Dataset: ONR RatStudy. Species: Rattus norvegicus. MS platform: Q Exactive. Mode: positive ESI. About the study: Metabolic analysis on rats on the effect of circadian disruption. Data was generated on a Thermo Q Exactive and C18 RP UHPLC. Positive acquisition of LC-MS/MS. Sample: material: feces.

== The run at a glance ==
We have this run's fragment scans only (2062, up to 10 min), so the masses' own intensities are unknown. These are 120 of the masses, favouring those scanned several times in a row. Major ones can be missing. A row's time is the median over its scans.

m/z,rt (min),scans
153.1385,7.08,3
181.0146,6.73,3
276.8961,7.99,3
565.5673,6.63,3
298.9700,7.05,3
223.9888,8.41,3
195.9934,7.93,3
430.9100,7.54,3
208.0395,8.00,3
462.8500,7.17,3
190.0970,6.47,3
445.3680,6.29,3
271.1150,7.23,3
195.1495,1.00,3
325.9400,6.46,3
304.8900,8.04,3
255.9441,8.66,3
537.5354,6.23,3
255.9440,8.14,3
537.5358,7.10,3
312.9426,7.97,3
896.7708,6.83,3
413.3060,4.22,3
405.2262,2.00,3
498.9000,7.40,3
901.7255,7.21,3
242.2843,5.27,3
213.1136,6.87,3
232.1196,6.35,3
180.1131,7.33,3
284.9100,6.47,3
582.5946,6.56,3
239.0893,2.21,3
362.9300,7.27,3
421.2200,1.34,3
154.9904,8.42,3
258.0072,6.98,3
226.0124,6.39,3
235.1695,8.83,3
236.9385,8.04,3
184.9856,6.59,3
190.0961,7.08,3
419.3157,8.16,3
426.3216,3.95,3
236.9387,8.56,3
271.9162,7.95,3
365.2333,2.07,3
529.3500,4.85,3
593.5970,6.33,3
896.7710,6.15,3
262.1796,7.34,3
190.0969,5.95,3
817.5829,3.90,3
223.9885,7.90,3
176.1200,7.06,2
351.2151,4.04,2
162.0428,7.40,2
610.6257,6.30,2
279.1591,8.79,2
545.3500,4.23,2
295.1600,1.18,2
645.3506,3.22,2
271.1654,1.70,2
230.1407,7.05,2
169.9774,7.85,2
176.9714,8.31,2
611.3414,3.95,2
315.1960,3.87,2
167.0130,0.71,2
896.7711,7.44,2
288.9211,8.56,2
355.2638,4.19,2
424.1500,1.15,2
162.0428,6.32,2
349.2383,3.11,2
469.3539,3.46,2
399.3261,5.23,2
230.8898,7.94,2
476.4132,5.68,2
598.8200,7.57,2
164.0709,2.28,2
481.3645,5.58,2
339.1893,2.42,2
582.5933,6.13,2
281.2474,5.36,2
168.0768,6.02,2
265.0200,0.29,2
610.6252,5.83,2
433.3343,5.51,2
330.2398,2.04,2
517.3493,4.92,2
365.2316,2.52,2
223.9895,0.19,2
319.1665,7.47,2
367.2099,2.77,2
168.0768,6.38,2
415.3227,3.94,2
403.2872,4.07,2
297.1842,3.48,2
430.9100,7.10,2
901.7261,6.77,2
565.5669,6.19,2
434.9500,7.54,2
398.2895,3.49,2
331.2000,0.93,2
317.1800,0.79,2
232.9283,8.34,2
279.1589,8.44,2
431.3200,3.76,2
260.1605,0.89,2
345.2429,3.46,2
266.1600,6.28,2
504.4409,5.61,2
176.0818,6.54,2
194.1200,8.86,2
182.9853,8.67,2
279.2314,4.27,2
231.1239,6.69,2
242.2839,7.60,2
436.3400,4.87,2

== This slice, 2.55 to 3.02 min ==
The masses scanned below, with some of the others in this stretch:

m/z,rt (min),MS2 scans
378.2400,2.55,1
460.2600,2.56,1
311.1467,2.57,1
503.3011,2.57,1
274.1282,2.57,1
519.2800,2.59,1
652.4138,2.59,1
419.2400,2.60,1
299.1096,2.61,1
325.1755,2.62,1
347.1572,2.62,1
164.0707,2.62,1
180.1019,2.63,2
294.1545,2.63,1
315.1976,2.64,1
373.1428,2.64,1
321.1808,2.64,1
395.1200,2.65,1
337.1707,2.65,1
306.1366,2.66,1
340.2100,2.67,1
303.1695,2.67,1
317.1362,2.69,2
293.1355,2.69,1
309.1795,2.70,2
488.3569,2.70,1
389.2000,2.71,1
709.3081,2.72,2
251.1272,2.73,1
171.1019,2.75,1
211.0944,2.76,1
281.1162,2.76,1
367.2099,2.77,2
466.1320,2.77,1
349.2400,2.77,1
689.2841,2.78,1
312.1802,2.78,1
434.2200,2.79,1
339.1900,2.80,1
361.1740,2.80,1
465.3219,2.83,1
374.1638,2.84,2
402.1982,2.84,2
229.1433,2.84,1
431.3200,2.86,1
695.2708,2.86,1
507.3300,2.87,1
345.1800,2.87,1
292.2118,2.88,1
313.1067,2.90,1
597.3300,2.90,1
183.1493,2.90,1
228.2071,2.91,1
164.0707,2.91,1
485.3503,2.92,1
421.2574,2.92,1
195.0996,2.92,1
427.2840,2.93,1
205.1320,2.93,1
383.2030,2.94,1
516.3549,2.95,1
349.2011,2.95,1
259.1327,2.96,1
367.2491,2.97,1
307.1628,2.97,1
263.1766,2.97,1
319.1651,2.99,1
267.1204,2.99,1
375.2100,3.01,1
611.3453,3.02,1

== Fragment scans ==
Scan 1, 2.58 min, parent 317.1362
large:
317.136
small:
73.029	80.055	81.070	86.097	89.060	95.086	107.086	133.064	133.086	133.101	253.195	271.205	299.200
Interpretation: By mass alone: 133.101 C10H13+, 107.086 C8H11+, 95.086 C7H11+, 89.060 C4H9O2+, 86.097 C5H12N+, 81.070 C6H9+, 73.029 C3H5O2+. Often a marker: 89.060 (polyethylene glycol unit), 86.097 (leucine or isoleucine immonium); isomers are possible. Ranked ion formulas (unconfirmed): C13H21N2O7+ 0.13.

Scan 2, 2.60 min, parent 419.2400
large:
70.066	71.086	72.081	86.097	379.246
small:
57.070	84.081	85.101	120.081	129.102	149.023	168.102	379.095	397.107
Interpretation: By mass alone: 120.081 C8H10N+, 86.097 C5H12N+, 85.101 C6H13+, 84.081 C5H10N+, 72.081 C4H10N+, 71.086 C5H11+, 70.066 C4H8N+, 57.070 C4H9+. Often a marker: 120.081 (phenylalanine immonium), 86.097 (leucine or isoleucine immonium), 70.066 (proline immonium); isomers are possible. Ranked ion formulas (unconfirmed): C19H35N2O8+ 0.10.

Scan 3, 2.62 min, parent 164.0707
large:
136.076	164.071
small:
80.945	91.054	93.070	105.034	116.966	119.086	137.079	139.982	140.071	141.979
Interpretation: Ion formula C9H10NO2+; adduct and structure open. This scan alone may not settle the call. Estimated probability 0.98.
Possible structures for C9H11NO3 [M+H-H2O]+ (probability):
- Tyrosine, NC(Cc1ccc(O)cc1)C(=O)O 13%
- other 87%
Peak formulas, by exact mass:
- 105.034 = C7H5O+ (C2H5NO lost)
- 136.076 = C8H10NO+ (CO lost)
- 164.071 = C9H10NO2+ (precursor)

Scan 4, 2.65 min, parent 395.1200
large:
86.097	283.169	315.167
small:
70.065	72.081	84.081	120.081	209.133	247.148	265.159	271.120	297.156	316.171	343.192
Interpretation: By mass alone: 120.081 C8H10N+, 86.097 C5H12N+, 84.081 C5H10N+, 72.081 C4H10N+, 70.065 C4H8N+. Often a marker: 86.097 (leucine or isoleucine immonium), 70.065 (proline immonium); isomers are possible.

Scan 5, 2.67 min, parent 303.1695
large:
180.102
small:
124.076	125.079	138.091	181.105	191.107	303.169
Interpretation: Ion formula probably C17H23N2O3+. Estimated probability 0.53.
Peak formulas, by exact mass:
- 124.076 = C7H10NO+
- 180.102 = C10H14NO2+
- 303.169 = C17H23N2O3+ (precursor)

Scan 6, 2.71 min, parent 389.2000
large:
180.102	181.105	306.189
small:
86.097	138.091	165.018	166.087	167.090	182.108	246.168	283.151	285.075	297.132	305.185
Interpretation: By mass alone: 86.097 C5H12N+.

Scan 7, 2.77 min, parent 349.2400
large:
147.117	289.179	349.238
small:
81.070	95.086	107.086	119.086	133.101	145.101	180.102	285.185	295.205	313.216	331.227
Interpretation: By mass alone: 147.117 C11H15+, 145.101 C11H13+, 133.101 C10H13+, 119.086 C9H11+, 107.086 C8H11+, 95.086 C7H11+, 81.070 C6H9+.

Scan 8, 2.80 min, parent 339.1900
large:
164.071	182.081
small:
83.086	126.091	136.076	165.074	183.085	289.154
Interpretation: Ranked ion formulas (unconfirmed): C17H27N2O5+ 0.13.

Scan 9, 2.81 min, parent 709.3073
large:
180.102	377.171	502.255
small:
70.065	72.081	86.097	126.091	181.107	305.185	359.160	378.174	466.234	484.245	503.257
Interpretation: By mass alone: 86.097 C5H12N+, 72.081 C4H10N+, 70.065 C4H8N+. Often a marker: 70.065 (proline immonium); isomers are possible.

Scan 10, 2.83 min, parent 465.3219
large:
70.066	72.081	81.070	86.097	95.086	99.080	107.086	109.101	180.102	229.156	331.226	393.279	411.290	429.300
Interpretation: Precursor loses 2 H2O to 429.300, 3 H2O to 411.290. By mass alone: 109.101 C8H13+, 107.086 C8H11+, 95.086 C7H11+, 86.097 C5H12N+, 81.070 C6H9+, 72.081 C4H10N+, 70.066 C4H8N+. Often a marker: 86.097 (leucine or isoleucine immonium), 70.066 (proline immonium); isomers are possible.

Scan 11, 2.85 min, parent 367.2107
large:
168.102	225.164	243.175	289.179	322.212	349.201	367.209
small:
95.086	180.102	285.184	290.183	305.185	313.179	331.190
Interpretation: Precursor loses H2O to 349.201, 2 H2O to 331.190, 3 H2O to 313.179. By mass alone: 95.086 C7H11+.

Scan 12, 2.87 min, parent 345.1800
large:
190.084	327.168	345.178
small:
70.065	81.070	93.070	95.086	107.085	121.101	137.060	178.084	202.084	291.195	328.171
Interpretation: By mass alone: 95.086 C7H11+, 81.070 C6H9+, 70.065 C4H8N+.

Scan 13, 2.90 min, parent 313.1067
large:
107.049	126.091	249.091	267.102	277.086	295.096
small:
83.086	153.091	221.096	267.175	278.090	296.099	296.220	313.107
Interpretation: Ion C18H17O5+, likely [M+H]+ of C18H16O5; structure open. Estimated probability 0.89.
Peak formulas, by exact mass:
- 83.086 = C6H11+
- 107.049 = C7H7O+
- 221.096 = C16H13O+ (C2H4O4 lost)
- 249.091 = C17H13O2+ (CH2O2 + H2O lost)
- 267.102 = C17H15O3+ (CH2O2 lost)
- 277.086 = C18H13O3+ (2 H2O lost)
- 295.096 = C18H15O4+ (H2O lost)
- 313.107 = C18H17O5+ (precursor)

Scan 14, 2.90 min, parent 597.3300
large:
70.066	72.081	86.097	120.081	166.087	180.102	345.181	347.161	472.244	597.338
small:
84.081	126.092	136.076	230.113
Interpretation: By mass alone: 126.092 C7H12NO+, 120.081 C8H10N+, 86.097 C5H12N+, 84.081 C5H10N+, 72.081 C4H10N+, 70.066 C4H8N+. Often a marker: 120.081 (phenylalanine immonium), 86.097 (leucine or isoleucine immonium), 70.066 (proline immonium); isomers are possible.

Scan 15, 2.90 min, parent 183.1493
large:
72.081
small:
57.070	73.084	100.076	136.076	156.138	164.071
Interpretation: Ion formula C10H19N2O+; adduct and structure open. Estimated probability 1.00.
Peak formulas, by exact mass:
- 57.070 = C4H9+
- 72.081 = C4H10N+
- 100.076 = C5H10NO+ (C5H9N lost)
- 156.138 = C9H18NO+ (HCN lost)

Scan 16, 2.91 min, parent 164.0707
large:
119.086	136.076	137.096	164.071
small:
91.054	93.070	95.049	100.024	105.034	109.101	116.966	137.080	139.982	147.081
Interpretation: Ion formula C9H10NO2+; adduct and structure open. Estimated probability 1.00.
Possible structures for C9H11NO3 [M+H-H2O]+ (probability):
- Tyrosine, NC(Cc1ccc(O)cc1)C(=O)O 15%
- other 85%
Peak formulas, by exact mass:
- 91.054 = C7H7+ (C2H3NO2 lost)
- 93.070 = C7H9+ (C2HNO2 lost)
- 95.049 = C6H7O+ (C3H3NO lost)
- 105.034 = C7H5O+ (C2H5NO lost)
- 136.076 = C8H10NO+ (CO lost)
- 164.071 = C9H10NO2+ (precursor)

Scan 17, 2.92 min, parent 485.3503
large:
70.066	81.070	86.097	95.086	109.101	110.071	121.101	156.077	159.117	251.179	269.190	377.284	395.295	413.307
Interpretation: By mass alone: 159.117 C12H15+, 121.101 C9H13+, 110.071 C5H8N3+, 109.101 C8H13+, 95.086 C7H11+, 86.097 C5H12N+, 81.070 C6H9+, 70.066 C4H8N+. Often a marker: 110.071 (histidine immonium), 86.097 (leucine or isoleucine immonium), 70.066 (proline immonium); isomers are possible.

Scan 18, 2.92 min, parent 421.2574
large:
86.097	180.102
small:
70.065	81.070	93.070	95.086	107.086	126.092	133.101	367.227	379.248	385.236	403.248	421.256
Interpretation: Precursor loses H2O to 403.248, 2 H2O to 385.236, C2H2O to 379.248, 3 H2O to 367.227. By mass alone: 133.101 C10H13+, 126.092 C7H12NO+, 107.086 C8H11+, 95.086 C7H11+, 93.070 C7H9+, 86.097 C5H12N+, 81.070 C6H9+, 70.065 C4H8N+. Often a marker: 86.097 (leucine or isoleucine immonium); isomers are possible.

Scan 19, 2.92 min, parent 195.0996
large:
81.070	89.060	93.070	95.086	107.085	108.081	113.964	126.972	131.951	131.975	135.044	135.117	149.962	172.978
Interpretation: Ion formula probably C9H16NaO3+. The call may need more than this one scan. Much of the strong signal is not assigned to this ion.

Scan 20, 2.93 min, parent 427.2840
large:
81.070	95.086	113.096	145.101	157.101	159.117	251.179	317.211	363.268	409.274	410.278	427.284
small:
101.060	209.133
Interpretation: The ion is best explained as C27H39O4+.
Peak formulas, by exact mass:
- 81.070 = C6H9+
- 95.086 = C7H11+
- 101.060 = C5H9O2+
- 113.096 = C7H13O+
- 145.101 = C11H13+
- 157.101 = C12H13+
- 159.117 = C12H15+
- 209.133 = C16H17+
- 251.179 = C19H23+
- 317.211 = C20H29O3+
- 363.268 = C26H35O+ (CH2O2 + H2O lost)
- 409.274 = C27H37O3+ (H2O lost)
- 427.284 = C27H39O4+ (precursor)

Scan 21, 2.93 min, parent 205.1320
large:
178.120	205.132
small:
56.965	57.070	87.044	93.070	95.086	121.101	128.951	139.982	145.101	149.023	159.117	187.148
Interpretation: Ion formula probably C10H18N2NaO+. This scan alone may not settle the call.

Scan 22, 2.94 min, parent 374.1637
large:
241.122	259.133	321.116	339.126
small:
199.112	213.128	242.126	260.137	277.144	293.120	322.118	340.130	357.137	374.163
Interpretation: Ion C17H28NO6S+, likely [M+NH4]+ of C17H24O6S; structure open. Estimated probability 0.97.
Peak formulas, by exact mass:
- 199.112 = C14H15O+
- 213.128 = C15H17O+
- 241.122 = C16H17O2+
- 259.133 = C16H19O3+
- 277.144 = C16H21O4+
- 293.120 = C16H21O3S+
- 321.116 = C17H21O4S+ (2 H2O + NH3 lost)
- 339.126 = C17H23O5S+ (H2O + NH3 lost)
- 357.137 = C17H25O6S+ (NH3 lost)
- 374.163 = C17H28NO6S+ (precursor)

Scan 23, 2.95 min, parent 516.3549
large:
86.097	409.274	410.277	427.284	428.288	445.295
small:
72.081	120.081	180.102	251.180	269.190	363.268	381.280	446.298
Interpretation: Ion formula C27H50NO8+; adduct and structure open. Estimated probability 0.91. Likely class: Steroids and steroid derivatives.
Peak formulas, by exact mass:
- 180.102 = C10H14NO2+
- 251.180 = C19H23+
- 269.190 = C19H25O+
- 381.280 = C26H37O2+
- 427.284 = C27H39O4+
- 445.295 = C27H41O5+

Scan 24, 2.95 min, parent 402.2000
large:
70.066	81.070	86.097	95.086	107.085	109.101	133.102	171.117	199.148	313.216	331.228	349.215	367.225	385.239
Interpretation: By mass alone: 171.117 C13H15+, 133.102 C10H13+, 109.101 C8H13+, 107.085 C8H11+, 95.086 C7H11+, 86.097 C5H12N+, 81.070 C6H9+, 70.066 C4H8N+. Often a marker: 86.097 (leucine or isoleucine immonium), 70.066 (proline immonium); isomers are possible.

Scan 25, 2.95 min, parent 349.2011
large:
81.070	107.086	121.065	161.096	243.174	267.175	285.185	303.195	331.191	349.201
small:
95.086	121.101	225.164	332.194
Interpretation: Ion formula C20H29O5+; adduct and structure open. Estimated probability 1.00.
Peak formulas, by exact mass:
- 81.070 = C6H9+
- 95.086 = C7H11+
- 107.086 = C8H11+
- 121.065 = C8H9O+
- 121.101 = C9H13+
- 161.096 = C11H13O+
- 225.164 = C17H21+
- 243.174 = C17H23O+
- 267.175 = C19H23O+
- 285.185 = C19H25O2+ (CH2O2 + H2O lost)
- 303.195 = C19H27O3+ (CH2O2 lost)
- 331.191 = C20H27O4+ (H2O lost)
- 349.201 = C20H29O5+ (precursor)

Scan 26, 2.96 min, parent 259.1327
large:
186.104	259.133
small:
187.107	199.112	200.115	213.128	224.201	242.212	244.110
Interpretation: Ion formula C16H19O3+; adduct and structure open. Estimated probability 0.99.
Peak formulas, by exact mass:
- 186.104 = C13H14O+•
- 199.112 = C14H15O+ (C2H4O2 lost)
- 259.133 = C16H19O3+ (precursor)

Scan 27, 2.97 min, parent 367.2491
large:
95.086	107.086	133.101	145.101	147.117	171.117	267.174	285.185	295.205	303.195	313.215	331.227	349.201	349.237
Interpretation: Ion C21H35O5+, likely [M+H]+ of C21H34O5; structure open. Estimated probability 0.92. Likely class: Steroids and steroid derivatives.
Possible structures for C21H34O5 [M+H]+ (probability):
- Cortolone, CC12CCC(O)CC1CCC1C2C(=O)CC2(C)C1CCC2(O)C(O)CO 36%
- CC12CC(=O)C3C(CCC4C(O)C(O)CCC43C)C1CCC2C(O)CO (in silico) 3%
- other 61%
Peak formulas, by exact mass:
- 95.086 = C7H11+
- 107.086 = C8H11+
- 133.101 = C10H13+
- 145.101 = C11H13+
- 147.117 = C11H15+
- 171.117 = C13H15+
- 267.174 = C19H23O+
- 285.185 = C19H25O2+
- 295.205 = C21H27O+
- 303.195 = C19H27O3+
- 313.215 = C21H29O2+ (3 H2O lost)
- 331.227 = C21H31O3+ (2 H2O lost)
- 349.237 = C21H33O4+ (H2O lost)

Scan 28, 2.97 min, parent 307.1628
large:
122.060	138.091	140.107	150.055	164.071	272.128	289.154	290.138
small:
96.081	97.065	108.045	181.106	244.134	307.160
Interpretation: Ion formula C16H23N2O4+; adduct and structure open. Estimated probability 0.92.
Peak formulas, by exact mass:
- 96.081 = C6H10N+
- 97.065 = C6H9O+
- 108.045 = C6H6NO+
- 122.060 = C7H8NO+
- 138.091 = C8H12NO+
- 140.107 = C8H14NO+
- 150.055 = C8H8NO2+
- 164.071 = C9H10NO2+
- 244.134 = C15H18NO2+ (CH5NO2 lost)
- 272.128 = C16H18NO3+ (H2O + NH3 lost)
- 289.154 = C16H21N2O3+ (H2O lost)
- 290.138 = C16H20NO4+ (NH3 lost)

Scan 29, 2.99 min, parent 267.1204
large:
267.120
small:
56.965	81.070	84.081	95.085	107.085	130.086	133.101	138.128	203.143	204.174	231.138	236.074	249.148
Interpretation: By mass alone: 107.085 C8H11+, 95.085 C7H11+, 84.081 C5H10N+, 81.070 C6H9+. Often a marker: 84.081 (lysine or pipecolate immonium); isomers are possible.

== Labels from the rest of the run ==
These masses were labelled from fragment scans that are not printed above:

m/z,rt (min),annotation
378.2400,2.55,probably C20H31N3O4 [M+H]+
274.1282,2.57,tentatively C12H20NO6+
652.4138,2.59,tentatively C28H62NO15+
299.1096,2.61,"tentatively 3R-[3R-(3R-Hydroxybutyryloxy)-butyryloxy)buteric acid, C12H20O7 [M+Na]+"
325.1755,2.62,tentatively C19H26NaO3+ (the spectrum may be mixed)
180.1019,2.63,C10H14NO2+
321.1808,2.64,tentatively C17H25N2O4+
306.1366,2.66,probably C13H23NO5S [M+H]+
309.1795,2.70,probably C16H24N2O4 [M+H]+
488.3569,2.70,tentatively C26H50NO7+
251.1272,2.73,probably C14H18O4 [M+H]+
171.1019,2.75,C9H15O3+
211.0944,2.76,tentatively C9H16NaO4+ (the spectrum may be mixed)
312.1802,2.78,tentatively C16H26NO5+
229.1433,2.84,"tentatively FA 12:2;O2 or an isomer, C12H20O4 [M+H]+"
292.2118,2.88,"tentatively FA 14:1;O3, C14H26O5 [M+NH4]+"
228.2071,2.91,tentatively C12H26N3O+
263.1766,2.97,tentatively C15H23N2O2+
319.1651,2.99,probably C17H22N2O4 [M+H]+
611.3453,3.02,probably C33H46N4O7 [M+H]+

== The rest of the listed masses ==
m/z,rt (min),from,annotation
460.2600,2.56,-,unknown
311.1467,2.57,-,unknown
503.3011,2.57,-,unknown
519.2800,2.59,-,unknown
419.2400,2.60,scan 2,unknown
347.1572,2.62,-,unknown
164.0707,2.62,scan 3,probably C9H10NO2+
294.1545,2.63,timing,probably [M+NH4]+ of the molecule that gives 299.1096 (C12H20O7)
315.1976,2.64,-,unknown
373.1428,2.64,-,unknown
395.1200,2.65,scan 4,unknown
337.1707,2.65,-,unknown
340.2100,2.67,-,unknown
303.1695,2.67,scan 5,tentatively C17H23N2O3+
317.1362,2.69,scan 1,unknown
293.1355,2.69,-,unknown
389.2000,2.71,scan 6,unknown
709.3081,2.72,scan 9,unknown
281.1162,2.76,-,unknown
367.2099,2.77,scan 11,unknown
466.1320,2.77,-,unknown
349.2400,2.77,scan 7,unknown
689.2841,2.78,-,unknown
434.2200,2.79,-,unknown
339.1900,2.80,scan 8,unknown
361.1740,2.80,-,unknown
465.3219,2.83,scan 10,unknown
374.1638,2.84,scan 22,probably C17H24O6S [M+NH4]+
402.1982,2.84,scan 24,unknown
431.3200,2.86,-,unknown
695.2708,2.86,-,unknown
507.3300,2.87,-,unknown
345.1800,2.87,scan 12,unknown
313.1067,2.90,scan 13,probably C18H16O5 [M+H]+
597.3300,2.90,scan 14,unknown
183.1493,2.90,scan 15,C10H19N2O+
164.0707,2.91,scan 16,C9H10NO2+
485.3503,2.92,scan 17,unknown
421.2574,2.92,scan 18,unknown
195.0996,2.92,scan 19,tentatively C9H16NaO3+ (the spectrum may be mixed)
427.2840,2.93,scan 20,C27H39O4+
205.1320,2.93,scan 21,tentatively C10H18N2NaO+
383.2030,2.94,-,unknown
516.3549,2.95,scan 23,C27H50NO8+
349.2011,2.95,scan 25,C20H29O5+
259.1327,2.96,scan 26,C16H19O3+
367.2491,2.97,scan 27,probably C21H34O5 [M+H]+
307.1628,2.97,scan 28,C16H23N2O4+
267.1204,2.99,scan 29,unknown
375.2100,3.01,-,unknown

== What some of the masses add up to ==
- At 2.61 min, 2 masses probably come from one molecule, tentatively 3R-[3R-(3R-Hydroxybutyryloxy)-butyryloxy)buteric acid (C12H20O7): 299.1096 [M+Na]+ and 294.1545 [M+NH4]+.